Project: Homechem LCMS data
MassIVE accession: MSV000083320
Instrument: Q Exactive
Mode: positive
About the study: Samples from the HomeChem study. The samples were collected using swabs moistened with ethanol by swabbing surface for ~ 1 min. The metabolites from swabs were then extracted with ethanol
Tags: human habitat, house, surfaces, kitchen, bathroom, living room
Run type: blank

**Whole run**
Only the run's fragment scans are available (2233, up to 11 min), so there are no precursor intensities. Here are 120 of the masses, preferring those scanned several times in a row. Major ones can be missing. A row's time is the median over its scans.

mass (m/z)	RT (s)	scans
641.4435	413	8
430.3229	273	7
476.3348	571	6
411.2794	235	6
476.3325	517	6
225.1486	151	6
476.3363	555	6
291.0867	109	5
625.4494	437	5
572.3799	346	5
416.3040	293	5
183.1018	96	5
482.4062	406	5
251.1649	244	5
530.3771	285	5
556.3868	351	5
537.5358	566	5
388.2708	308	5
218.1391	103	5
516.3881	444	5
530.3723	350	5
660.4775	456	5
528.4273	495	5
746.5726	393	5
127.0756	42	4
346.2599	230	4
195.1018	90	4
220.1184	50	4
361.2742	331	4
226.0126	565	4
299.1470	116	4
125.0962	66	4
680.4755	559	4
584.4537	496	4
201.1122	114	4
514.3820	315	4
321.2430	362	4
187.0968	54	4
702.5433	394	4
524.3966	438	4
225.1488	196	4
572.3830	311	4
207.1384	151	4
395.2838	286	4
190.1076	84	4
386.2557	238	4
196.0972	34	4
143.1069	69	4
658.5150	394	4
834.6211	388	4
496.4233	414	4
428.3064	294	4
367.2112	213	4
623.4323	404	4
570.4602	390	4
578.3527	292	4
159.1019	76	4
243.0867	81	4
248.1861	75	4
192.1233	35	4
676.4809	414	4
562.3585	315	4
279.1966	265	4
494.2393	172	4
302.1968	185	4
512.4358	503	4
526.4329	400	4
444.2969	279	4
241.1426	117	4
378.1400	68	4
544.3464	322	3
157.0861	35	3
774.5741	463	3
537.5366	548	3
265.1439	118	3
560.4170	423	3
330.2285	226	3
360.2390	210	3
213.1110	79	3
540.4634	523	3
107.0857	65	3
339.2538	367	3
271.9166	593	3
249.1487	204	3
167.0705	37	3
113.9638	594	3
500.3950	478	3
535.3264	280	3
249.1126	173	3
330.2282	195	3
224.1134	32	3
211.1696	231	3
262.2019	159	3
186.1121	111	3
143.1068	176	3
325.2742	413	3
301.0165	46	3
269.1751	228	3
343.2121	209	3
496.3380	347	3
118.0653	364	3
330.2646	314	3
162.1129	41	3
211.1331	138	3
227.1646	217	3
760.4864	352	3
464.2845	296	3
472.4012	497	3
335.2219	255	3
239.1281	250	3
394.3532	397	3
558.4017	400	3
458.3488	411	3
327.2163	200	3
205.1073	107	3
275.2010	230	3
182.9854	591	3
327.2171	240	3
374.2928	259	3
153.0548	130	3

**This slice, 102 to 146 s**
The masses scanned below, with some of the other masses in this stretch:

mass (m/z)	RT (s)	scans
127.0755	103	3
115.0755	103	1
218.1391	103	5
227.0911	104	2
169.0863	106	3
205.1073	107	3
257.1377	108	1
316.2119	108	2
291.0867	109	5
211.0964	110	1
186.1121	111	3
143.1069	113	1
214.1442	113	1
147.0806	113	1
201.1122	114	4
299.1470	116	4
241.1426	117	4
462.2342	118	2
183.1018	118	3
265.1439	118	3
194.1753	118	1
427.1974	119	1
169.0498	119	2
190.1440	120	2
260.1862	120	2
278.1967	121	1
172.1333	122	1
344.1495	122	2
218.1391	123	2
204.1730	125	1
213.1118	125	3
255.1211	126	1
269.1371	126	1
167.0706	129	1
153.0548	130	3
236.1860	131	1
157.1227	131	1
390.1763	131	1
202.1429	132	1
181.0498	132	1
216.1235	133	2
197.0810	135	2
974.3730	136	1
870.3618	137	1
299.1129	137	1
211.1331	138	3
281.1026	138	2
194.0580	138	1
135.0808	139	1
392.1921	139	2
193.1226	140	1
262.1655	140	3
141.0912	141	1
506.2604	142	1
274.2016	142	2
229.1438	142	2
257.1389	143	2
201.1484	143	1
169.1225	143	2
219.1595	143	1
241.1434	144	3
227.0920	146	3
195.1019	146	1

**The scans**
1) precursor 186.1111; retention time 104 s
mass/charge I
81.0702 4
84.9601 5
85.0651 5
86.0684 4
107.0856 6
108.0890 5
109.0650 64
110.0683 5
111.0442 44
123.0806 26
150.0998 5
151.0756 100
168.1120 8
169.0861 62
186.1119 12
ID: Small ions: 111.0442 C6H7O2+, 109.0650 C7H9O+, 107.0856 C8H11+, 85.0651 C5H9O+. Formula: undetermined. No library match.

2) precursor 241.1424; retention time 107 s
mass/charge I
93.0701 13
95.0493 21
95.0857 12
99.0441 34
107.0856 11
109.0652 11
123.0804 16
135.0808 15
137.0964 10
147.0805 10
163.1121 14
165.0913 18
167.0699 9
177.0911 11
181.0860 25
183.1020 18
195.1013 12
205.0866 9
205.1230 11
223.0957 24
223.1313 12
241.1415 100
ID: Precursor loses H2O to 223.1313, C2H6O to 195.1013. Small ions: 163.1121 C11H15O+, 137.0964 C9H13O+, 109.0652 C7H9O+, 107.0856 C8H11+, 99.0441 C5H7O2+, 95.0857 C7H11+, 95.0493 C6H7O+, 93.0701 C7H9+. Formula: undetermined. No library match.

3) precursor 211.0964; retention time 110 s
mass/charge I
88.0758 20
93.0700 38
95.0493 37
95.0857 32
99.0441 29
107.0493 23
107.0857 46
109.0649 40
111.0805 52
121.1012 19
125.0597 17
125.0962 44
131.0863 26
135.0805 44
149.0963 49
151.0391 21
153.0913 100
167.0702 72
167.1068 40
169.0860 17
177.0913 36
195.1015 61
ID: Ion C11H15O4+, likely [M+H]+ of C11H14O4; structure open. Estimated probability 0.84.
Peak assignments: 93.0700 C7H9+ (C4H6O4 lost); 95.0493 C6H7O+ (C5H8O3 lost); 95.0857 C7H11+ (C4H4O4 lost); 99.0441 C5H7O2+ (C6H8O2 lost); 107.0493 C7H7O+ (C4H8O3 lost); 107.0857 C8H11+ (C3H4O4 lost); 109.0649 C7H9O+ (C4H6O3 lost); 111.0805 C7H11O+ (C4H4O3 lost); 125.0597 C7H9O2+ (C4H6O2 lost); 131.0863 C10H11+ (CH4O4 lost); 151.0391 C8H7O3+ (C3H8O lost); 153.0913 C9H13O2+ (C2H2O2 lost); 167.0702 C9H11O3+ (C2H4O lost); 167.1068 C10H15O2+ (CO2 lost); 169.0860 C9H13O3+ (C2H2O lost)

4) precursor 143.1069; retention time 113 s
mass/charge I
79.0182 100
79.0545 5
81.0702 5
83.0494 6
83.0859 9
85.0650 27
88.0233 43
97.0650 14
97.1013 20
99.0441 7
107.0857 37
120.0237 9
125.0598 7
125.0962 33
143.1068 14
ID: Ion C8H15O2+, likely [M+H]+ of C8H14O2; structure open.

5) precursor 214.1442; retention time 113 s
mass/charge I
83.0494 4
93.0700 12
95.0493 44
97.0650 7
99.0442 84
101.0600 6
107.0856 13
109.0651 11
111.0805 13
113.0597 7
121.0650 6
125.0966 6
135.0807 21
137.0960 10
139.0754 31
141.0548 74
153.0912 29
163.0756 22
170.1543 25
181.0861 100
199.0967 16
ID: Composition C11H20NO3+; not identified further. This ion alone may not settle the call. Estimated probability 0.97.
Peak assignments: 83.0494 C5H7O+ (C6H13NO2 lost); 93.0700 C7H9+ (C4H11NO3 lost); 95.0493 C6H7O+ (C5H13NO2 lost); 97.0650 C6H9O+ (C5H11NO2 lost); 99.0442 C5H7O2+ (C6H13NO lost); 101.0600 C5H9O2+ (C6H11NO lost); 107.0856 C8H11+ (C3H9NO3 lost); 109.0651 C7H9O+ (C4H11NO2 lost); 111.0805 C7H11O+ (C4H9NO2 lost); 113.0597 C6H9O2+ (C5H11NO lost); 121.0650 C8H9O+; 137.0960 C9H13O+ (C2H7NO2 lost); 139.0754 C8H11O2+ (C3H9NO lost); 141.0548 C7H9O3+ (C4H11N lost); 153.0912 C9H13O2+ (C2H7NO lost); 170.1543 C10H20NO+ (CO2 lost)

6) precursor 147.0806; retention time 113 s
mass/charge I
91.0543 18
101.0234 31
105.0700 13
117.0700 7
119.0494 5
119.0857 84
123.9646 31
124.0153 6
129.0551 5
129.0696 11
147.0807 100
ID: Composition C10H11O+; not identified further. Estimated probability 1.00.
Peak assignments: 91.0543 C7H7+ (C3H4O lost); 105.0700 C8H9+ (C2H2O lost); 117.0700 C9H9+ (CH2O lost); 119.0494 C8H7O+ (C2H4 lost); 119.0857 C9H11+ (CO lost); 129.0696 C10H9+ (H2O lost); 147.0807 C10H11O+ precursor

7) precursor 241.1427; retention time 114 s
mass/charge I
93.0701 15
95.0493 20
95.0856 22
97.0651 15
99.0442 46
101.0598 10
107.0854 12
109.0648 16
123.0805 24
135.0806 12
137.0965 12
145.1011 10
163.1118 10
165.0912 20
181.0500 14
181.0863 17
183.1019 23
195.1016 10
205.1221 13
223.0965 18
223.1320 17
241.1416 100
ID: Precursor loses H2O to 223.1320, 2 H2O to 205.1221, C2H6O to 195.1016, C6H10O4 to 95.0856. Small ions: 163.1118 C11H15O+, 137.0965 C9H13O+, 109.0648 C7H9O+, 107.0854 C8H11+, 101.0598 C5H9O2+, 99.0442 C5H7O2+, 97.0651 C6H9O+, 95.0856 C7H11+, 95.0493 C6H7O+, 93.0701 C7H9+. Formula: undetermined. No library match.

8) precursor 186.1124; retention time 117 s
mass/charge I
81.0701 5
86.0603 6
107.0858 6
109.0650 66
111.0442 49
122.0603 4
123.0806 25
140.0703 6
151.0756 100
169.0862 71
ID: Ion C9H16NO3+, likely [M+NH4]+ of C9H12O3; structure open. Estimated probability 0.97.
Candidates for C9H12O3 [M+NH4]+, with the chance of each: 3-methyl-2-(3-oxobutyl)-2H-furan-5-one, CC(=O)CCC1OC(=O)C=C1C 21%; not listed 79%
Peak assignments: 81.0701 C6H9+ (C3H7NO3 lost); 107.0858 C8H11+ (CH5NO3 lost); 109.0650 C7H9O+ (C2H7NO2 lost); 111.0442 C6H7O2+ (C3H9NO lost); 151.0756 C9H11O2+ (H2O + NH3 lost); 169.0862 C9H13O3+ (NH3 lost)

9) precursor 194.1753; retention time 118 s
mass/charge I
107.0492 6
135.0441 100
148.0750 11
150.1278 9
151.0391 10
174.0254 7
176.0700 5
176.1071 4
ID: Formula: undetermined. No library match.

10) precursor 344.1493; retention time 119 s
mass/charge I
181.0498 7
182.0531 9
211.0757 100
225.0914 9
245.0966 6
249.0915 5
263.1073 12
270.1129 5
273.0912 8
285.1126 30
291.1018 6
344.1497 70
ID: Best ion formula, uncertain: C19H22NO5+. Estimated probability 0.84.
Peak assignments: 181.0498 C9H9O4+ (C10H13NO lost); 211.0757 C14H11O2+ (C5H11NO3 lost); 225.0914 C15H13O2+ (C4H9NO3 lost); 245.0966 C18H13O+; 249.0915 C17H13O2+; 263.1073 C18H15O2+; 270.1129 C16H16NO3+ (C3H6O2 lost); 273.0912 C19H13O2+; 285.1126 C17H17O4+ (C2H5NO lost); 291.1018 C19H15O3+ (2 H2O + NH3 lost); 344.1497 C19H22NO5+ precursor

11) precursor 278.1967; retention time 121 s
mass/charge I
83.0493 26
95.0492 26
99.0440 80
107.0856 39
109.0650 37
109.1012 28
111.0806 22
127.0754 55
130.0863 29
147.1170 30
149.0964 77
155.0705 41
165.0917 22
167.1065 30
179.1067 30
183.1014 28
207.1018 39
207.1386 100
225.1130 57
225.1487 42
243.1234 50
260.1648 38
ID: Best ion formula, uncertain: C13H28NO5+. Estimated probability 0.81.
Peak assignments: 83.0493 C5H7O+; 95.0492 C6H7O+; 99.0440 C5H7O2+; 107.0856 C8H11+; 109.0650 C7H9O+; 109.1012 C8H13+; 111.0806 C7H11O+; 127.0754 C7H11O2+; 165.0917 C10H13O2+; 167.1065 C10H15O2+; 179.1067 C11H15O2+; 183.1014 C10H15O3+; 207.1386 C13H19O2+; 225.1487 C13H21O3+ (2 H2O + NH3 lost)

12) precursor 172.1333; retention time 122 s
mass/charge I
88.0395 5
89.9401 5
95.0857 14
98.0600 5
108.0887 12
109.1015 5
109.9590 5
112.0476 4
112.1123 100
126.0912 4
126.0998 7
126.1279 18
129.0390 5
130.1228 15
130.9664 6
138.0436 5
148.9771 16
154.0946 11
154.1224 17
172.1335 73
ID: Composition C9H18NO2+; not identified further. Estimated probability 0.97.
Peak assignments: 88.0395 C3H6NO2+ (C6H12 lost); 95.0857 C7H11+ (C2H7NO2 lost); 98.0600 C5H8NO+ (C4H10O lost); 109.1015 C8H13+ (CH5NO2 lost); 112.1123 C7H14N+ (C2H4O2 lost); 126.0912 C7H12NO+ (C2H6O lost); 126.1279 C8H16N+ (CH2O2 lost); 130.1228 C7H16NO+ (C2H2O lost); 154.1224 C9H16NO+ (H2O lost); 172.1335 C9H18NO2+ precursor

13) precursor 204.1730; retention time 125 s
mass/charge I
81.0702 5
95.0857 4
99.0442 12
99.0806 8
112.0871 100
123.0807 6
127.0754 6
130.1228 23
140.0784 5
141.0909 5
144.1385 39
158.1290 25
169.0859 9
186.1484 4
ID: Formula: undetermined. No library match.

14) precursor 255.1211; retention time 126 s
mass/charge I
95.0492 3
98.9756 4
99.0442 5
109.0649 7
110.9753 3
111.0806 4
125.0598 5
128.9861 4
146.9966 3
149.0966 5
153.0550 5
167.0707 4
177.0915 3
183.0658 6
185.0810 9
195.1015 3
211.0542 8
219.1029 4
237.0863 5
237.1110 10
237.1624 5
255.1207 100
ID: Precursor loses H2O to 237.1110. Small ions: 153.0550 C8H9O3+, 125.0598 C7H9O2+, 111.0806 C7H11O+, 109.0649 C7H9O+, 99.0442 C5H7O2+, 95.0492 C6H7O+. Formula: undetermined. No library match.

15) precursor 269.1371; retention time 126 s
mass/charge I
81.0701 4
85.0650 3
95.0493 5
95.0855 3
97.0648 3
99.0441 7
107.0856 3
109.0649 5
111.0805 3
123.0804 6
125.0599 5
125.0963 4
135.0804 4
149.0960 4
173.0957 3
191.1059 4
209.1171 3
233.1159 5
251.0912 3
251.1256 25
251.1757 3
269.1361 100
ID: Best ion formula, uncertain: C12H22NaO5+. A better scan would help confirm this. Estimated probability 0.55.
Peak assignments: 81.0701 C6H9+ (C6H13NaO5 lost); 85.0650 C5H9O+ (C7H13NaO4 lost); 95.0493 C6H7O+; 95.0855 C7H11+ (C5H11NaO5 lost); 97.0648 C6H9O+ (C6H13NaO4 lost); 99.0441 C5H7O2+ (C7H15NaO3 lost); 107.0856 C8H11+; 109.0649 C7H9O+; 111.0805 C7H11O+ (C5H11NaO4 lost); 125.0599 C7H9O2+; 173.0957 C12H13O+; 209.1171 C12H17O3+; 251.1256 C12H20NaO4+ (H2O lost); 269.1361 C12H22NaO5+ precursor

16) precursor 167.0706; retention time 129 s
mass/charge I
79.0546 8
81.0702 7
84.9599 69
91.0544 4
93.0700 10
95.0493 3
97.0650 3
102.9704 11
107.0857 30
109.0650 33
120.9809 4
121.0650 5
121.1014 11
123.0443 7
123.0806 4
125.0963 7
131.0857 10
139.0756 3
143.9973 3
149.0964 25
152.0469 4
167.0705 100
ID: Ion C9H11O3+, likely [M+H]+ of C9H10O3; structure open.

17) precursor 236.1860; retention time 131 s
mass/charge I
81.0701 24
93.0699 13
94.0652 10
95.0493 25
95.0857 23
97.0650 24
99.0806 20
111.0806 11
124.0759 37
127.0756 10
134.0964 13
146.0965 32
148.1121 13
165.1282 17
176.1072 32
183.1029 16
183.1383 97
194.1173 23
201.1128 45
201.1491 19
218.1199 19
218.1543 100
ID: Best ion formula, uncertain: C11H26NO4+. Estimated probability 0.83.
Peak assignments: 81.0701 C6H9+; 93.0699 C7H9+; 94.0652 C6H8N+; 95.0493 C6H7O+; 95.0857 C7H11+; 97.0650 C6H9O+; 99.0806 C6H11O+; 111.0806 C7H11O+; 124.0759 C7H10NO+; 127.0756 C7H11O2+; 134.0964 C9H12N+; 148.1121 C10H14N+; 165.1282 C11H17O+; 183.1383 C11H19O2+ (2 H2O + NH3 lost); 201.1491 C11H21O3+ (H2O + NH3 lost)

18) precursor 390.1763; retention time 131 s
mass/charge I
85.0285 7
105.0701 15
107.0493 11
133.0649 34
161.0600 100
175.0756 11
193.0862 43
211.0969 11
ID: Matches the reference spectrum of Syringin. Formula C17H24O9, ion [M+NH4]+, structure COc1cc(C=CCO)cc(OC)c1OC1OC(CO)C(O)C(O)C1O. No standard was run, so an isomer is possible.
Peak assignments: 85.0285 C4H5O2+; 105.0701 C8H9+; 133.0649 C9H9O+; 161.0600 C10H9O2+; 193.0862 C11H13O3+ (C6H15NO6 lost); 211.0969 C11H15O4+ (C6H13NO5 lost)

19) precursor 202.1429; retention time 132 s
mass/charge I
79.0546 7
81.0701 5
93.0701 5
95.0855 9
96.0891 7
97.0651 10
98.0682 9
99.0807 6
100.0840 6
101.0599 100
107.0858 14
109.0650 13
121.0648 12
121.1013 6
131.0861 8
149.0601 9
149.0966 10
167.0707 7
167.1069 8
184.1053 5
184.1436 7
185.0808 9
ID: Small ions: 101.0599 C5H9O2+, 99.0807 C6H11O+, 97.0651 C6H9O+, 95.0855 C7H11+, 81.0701 C6H9+. Formula: undetermined. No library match.

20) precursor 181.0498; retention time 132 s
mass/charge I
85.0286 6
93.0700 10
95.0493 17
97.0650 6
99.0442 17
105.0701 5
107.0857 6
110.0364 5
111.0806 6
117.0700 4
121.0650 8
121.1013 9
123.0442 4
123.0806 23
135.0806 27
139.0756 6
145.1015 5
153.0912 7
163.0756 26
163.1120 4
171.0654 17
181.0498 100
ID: Composition C9H9O4+; not identified further.

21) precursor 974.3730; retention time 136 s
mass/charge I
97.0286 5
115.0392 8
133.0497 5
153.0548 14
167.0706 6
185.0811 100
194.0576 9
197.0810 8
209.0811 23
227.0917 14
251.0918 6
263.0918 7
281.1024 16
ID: Best ion formula, uncertain: C40H64NO26+. Estimated probability 0.67.
Peak assignments: 97.0286 C5H5O2+; 115.0392 C5H7O3+; 133.0497 C5H9O4+; 153.0548 C8H9O3+; 167.0706 C9H11O3+; 185.0811 C9H13O4+; 197.0810 C10H13O4+; 209.0811 C11H13O4+; 227.0917 C11H15O5+; 251.0918 C13H15O5+; 263.0918 C14H15O5+; 281.1024 C14H17O6+

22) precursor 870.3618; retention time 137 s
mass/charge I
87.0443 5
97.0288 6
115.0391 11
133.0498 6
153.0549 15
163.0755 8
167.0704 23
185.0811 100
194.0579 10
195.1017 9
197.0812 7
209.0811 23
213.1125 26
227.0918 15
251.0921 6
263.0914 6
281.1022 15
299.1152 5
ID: Small ions: 153.0549 C8H9O3+, 133.0498 C5H9O4+, 115.0391 C5H7O3+, 97.0288 C5H5O2+, 87.0443 C4H7O2+. Formula: undetermined. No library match.

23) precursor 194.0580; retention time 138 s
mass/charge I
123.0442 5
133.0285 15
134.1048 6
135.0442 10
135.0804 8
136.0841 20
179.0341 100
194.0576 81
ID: Reads as calcium adduct ion (CaC4H14N2O4+). Estimated probability 0.63.

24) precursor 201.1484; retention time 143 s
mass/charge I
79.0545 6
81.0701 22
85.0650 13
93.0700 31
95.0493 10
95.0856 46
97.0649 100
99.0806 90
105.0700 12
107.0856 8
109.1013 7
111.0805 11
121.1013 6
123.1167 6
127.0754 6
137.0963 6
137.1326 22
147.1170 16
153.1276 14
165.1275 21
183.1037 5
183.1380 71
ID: Level 3: related to the [M+H-H2O]+ ion of 3-hydroxylauric acid, CCCCCCCCCC(O)CC(=O)O, with +O -CH2 (+1.9793 Da). That gives C11H21O3+. The formula is firmer than the structure.
Peak assignments: 79.0545 C6H7+; 81.0701 C6H9+ (C5H12O3 lost); 85.0650 C5H9O+ (C6H12O2 lost); 93.0700 C7H9+; 95.0493 C6H7O+; 95.0856 C7H11+ (C4H10O3 lost); 97.0649 C6H9O+ (C5H12O2 lost); 99.0806 C6H11O+ (C5H10O2 lost); 107.0856 C8H11+; 109.1013 C8H13+ (C3H8O3 lost); 111.0805 C7H11O+ (C4H10O2 lost); 123.1167 C9H15+ (C2H6O3 lost); 127.0754 C7H11O2+ (C4H10O lost); 137.0963 C9H13O+; 137.1326 C10H17+ (CH2O2 + H2O lost); 165.1275 C11H17O+ (2 H2O lost); 183.1380 C11H19O2+ (H2O lost)

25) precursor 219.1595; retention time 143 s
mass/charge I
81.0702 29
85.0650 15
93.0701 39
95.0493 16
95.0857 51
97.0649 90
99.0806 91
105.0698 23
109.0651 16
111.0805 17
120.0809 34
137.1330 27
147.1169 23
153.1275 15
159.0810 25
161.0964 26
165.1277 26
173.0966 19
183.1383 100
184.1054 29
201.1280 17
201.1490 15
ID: Precursor loses H2O to 201.1490, 2 H2O to 183.1383, 3 H2O to 165.1277. Formula candidates: C11H23O4+ 0.86. The first would be C11H22O4 as [M+H]+. Assuming C11H23O4+: assigned product ions: 201.1490 C11H21O3+, 183.1383 C11H19O2+, 165.1277 C11H17O+, 153.1275 C10H17O+, 137.1330 C10H17+, 111.0805 C7H11O+, 109.0651 C7H9O+, 105.0698 C8H9+, 99.0806 C6H11O+, 97.0649 C6H9O+, 95.0857 C7H11+, 95.0493 C6H7O+, 93.0701 C7H9+, 85.0650 C5H9O+, 81.0702 C6H9+. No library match.

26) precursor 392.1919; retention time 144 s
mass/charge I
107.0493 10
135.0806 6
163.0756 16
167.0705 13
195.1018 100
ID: Ion C17H30NO9+, likely [M+NH4]+ of C17H26O9; structure open. Estimated probability 0.99.
Peak assignments: 107.0493 C7H7O+; 163.0756 C10H11O2+; 167.0705 C9H11O3+; 195.1018 C11H15O3+ (C6H15NO6 lost)

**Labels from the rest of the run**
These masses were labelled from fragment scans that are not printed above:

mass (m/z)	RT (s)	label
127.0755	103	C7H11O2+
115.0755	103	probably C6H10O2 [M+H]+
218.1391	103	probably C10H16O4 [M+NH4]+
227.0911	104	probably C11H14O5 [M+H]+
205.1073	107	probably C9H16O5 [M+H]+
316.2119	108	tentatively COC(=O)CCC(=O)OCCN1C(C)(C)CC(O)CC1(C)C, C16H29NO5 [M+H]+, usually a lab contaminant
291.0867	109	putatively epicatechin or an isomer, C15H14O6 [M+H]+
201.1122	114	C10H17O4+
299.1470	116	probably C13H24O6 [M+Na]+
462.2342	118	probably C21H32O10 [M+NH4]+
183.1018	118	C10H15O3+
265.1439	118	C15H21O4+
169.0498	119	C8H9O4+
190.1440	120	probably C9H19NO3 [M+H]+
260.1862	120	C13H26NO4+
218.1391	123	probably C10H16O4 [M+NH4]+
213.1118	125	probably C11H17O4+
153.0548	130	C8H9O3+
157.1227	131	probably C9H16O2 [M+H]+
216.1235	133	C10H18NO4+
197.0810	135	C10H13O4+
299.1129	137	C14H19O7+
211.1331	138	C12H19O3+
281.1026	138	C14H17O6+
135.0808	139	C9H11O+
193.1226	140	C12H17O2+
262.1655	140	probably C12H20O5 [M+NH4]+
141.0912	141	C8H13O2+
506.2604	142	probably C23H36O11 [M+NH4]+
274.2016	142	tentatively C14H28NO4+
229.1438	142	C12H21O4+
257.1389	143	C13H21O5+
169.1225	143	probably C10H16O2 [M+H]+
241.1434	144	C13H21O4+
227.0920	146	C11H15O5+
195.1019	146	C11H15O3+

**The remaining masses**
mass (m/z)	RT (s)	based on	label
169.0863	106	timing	probably [M+H]+ of the molecule that gives 186.1121 (C9H12O3)
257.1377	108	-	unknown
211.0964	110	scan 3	probably C11H14O4 [M+H]+
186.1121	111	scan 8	probably C9H12O3 [M+NH4]+
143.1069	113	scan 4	probably C8H14O2 [M+H]+
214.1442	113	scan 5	probably C11H20NO3+
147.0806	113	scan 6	C10H11O+
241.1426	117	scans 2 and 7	unknown
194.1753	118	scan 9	unknown
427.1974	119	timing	probably [M+H-H2O]+ of the molecule that gives 462.2342 (C21H32O10)
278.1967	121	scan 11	tentatively C13H28NO5+
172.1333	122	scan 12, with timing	probably [M+H-H2O]+ of the molecule that gives 190.1440 (C9H19NO3)
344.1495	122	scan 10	tentatively C19H22NO5+
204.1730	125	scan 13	unknown
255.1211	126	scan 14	unknown
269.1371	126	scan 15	tentatively C12H22NaO5+
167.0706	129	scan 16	probably C9H10O3 [M+H]+
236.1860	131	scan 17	tentatively C11H26NO4+
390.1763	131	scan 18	putatively Syringin or an isomer, C17H24O9 [M+NH4]+
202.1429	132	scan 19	unknown
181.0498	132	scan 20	probably C9H9O4+
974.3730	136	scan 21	tentatively C40H64NO26+
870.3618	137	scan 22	unknown
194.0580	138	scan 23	probably a calcium adduct ion
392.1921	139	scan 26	probably C17H26O9 [M+NH4]+
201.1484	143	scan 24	C11H21O3+
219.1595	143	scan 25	unknown

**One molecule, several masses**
- At 111 s, 2 masses probably come from one molecule, C9H12O3: 186.1121 [M+NH4]+ and 169.0863 [M+H]+.
- At 118 s, 2 masses probably come from one molecule, C21H32O10: 462.2342 [M+NH4]+ and 427.1974 [M+H-H2O]+.
- At 120 s, 2 masses probably come from one molecule, C9H19NO3: 190.1440 [M+H]+ and 172.1333 [M+H-H2O]+.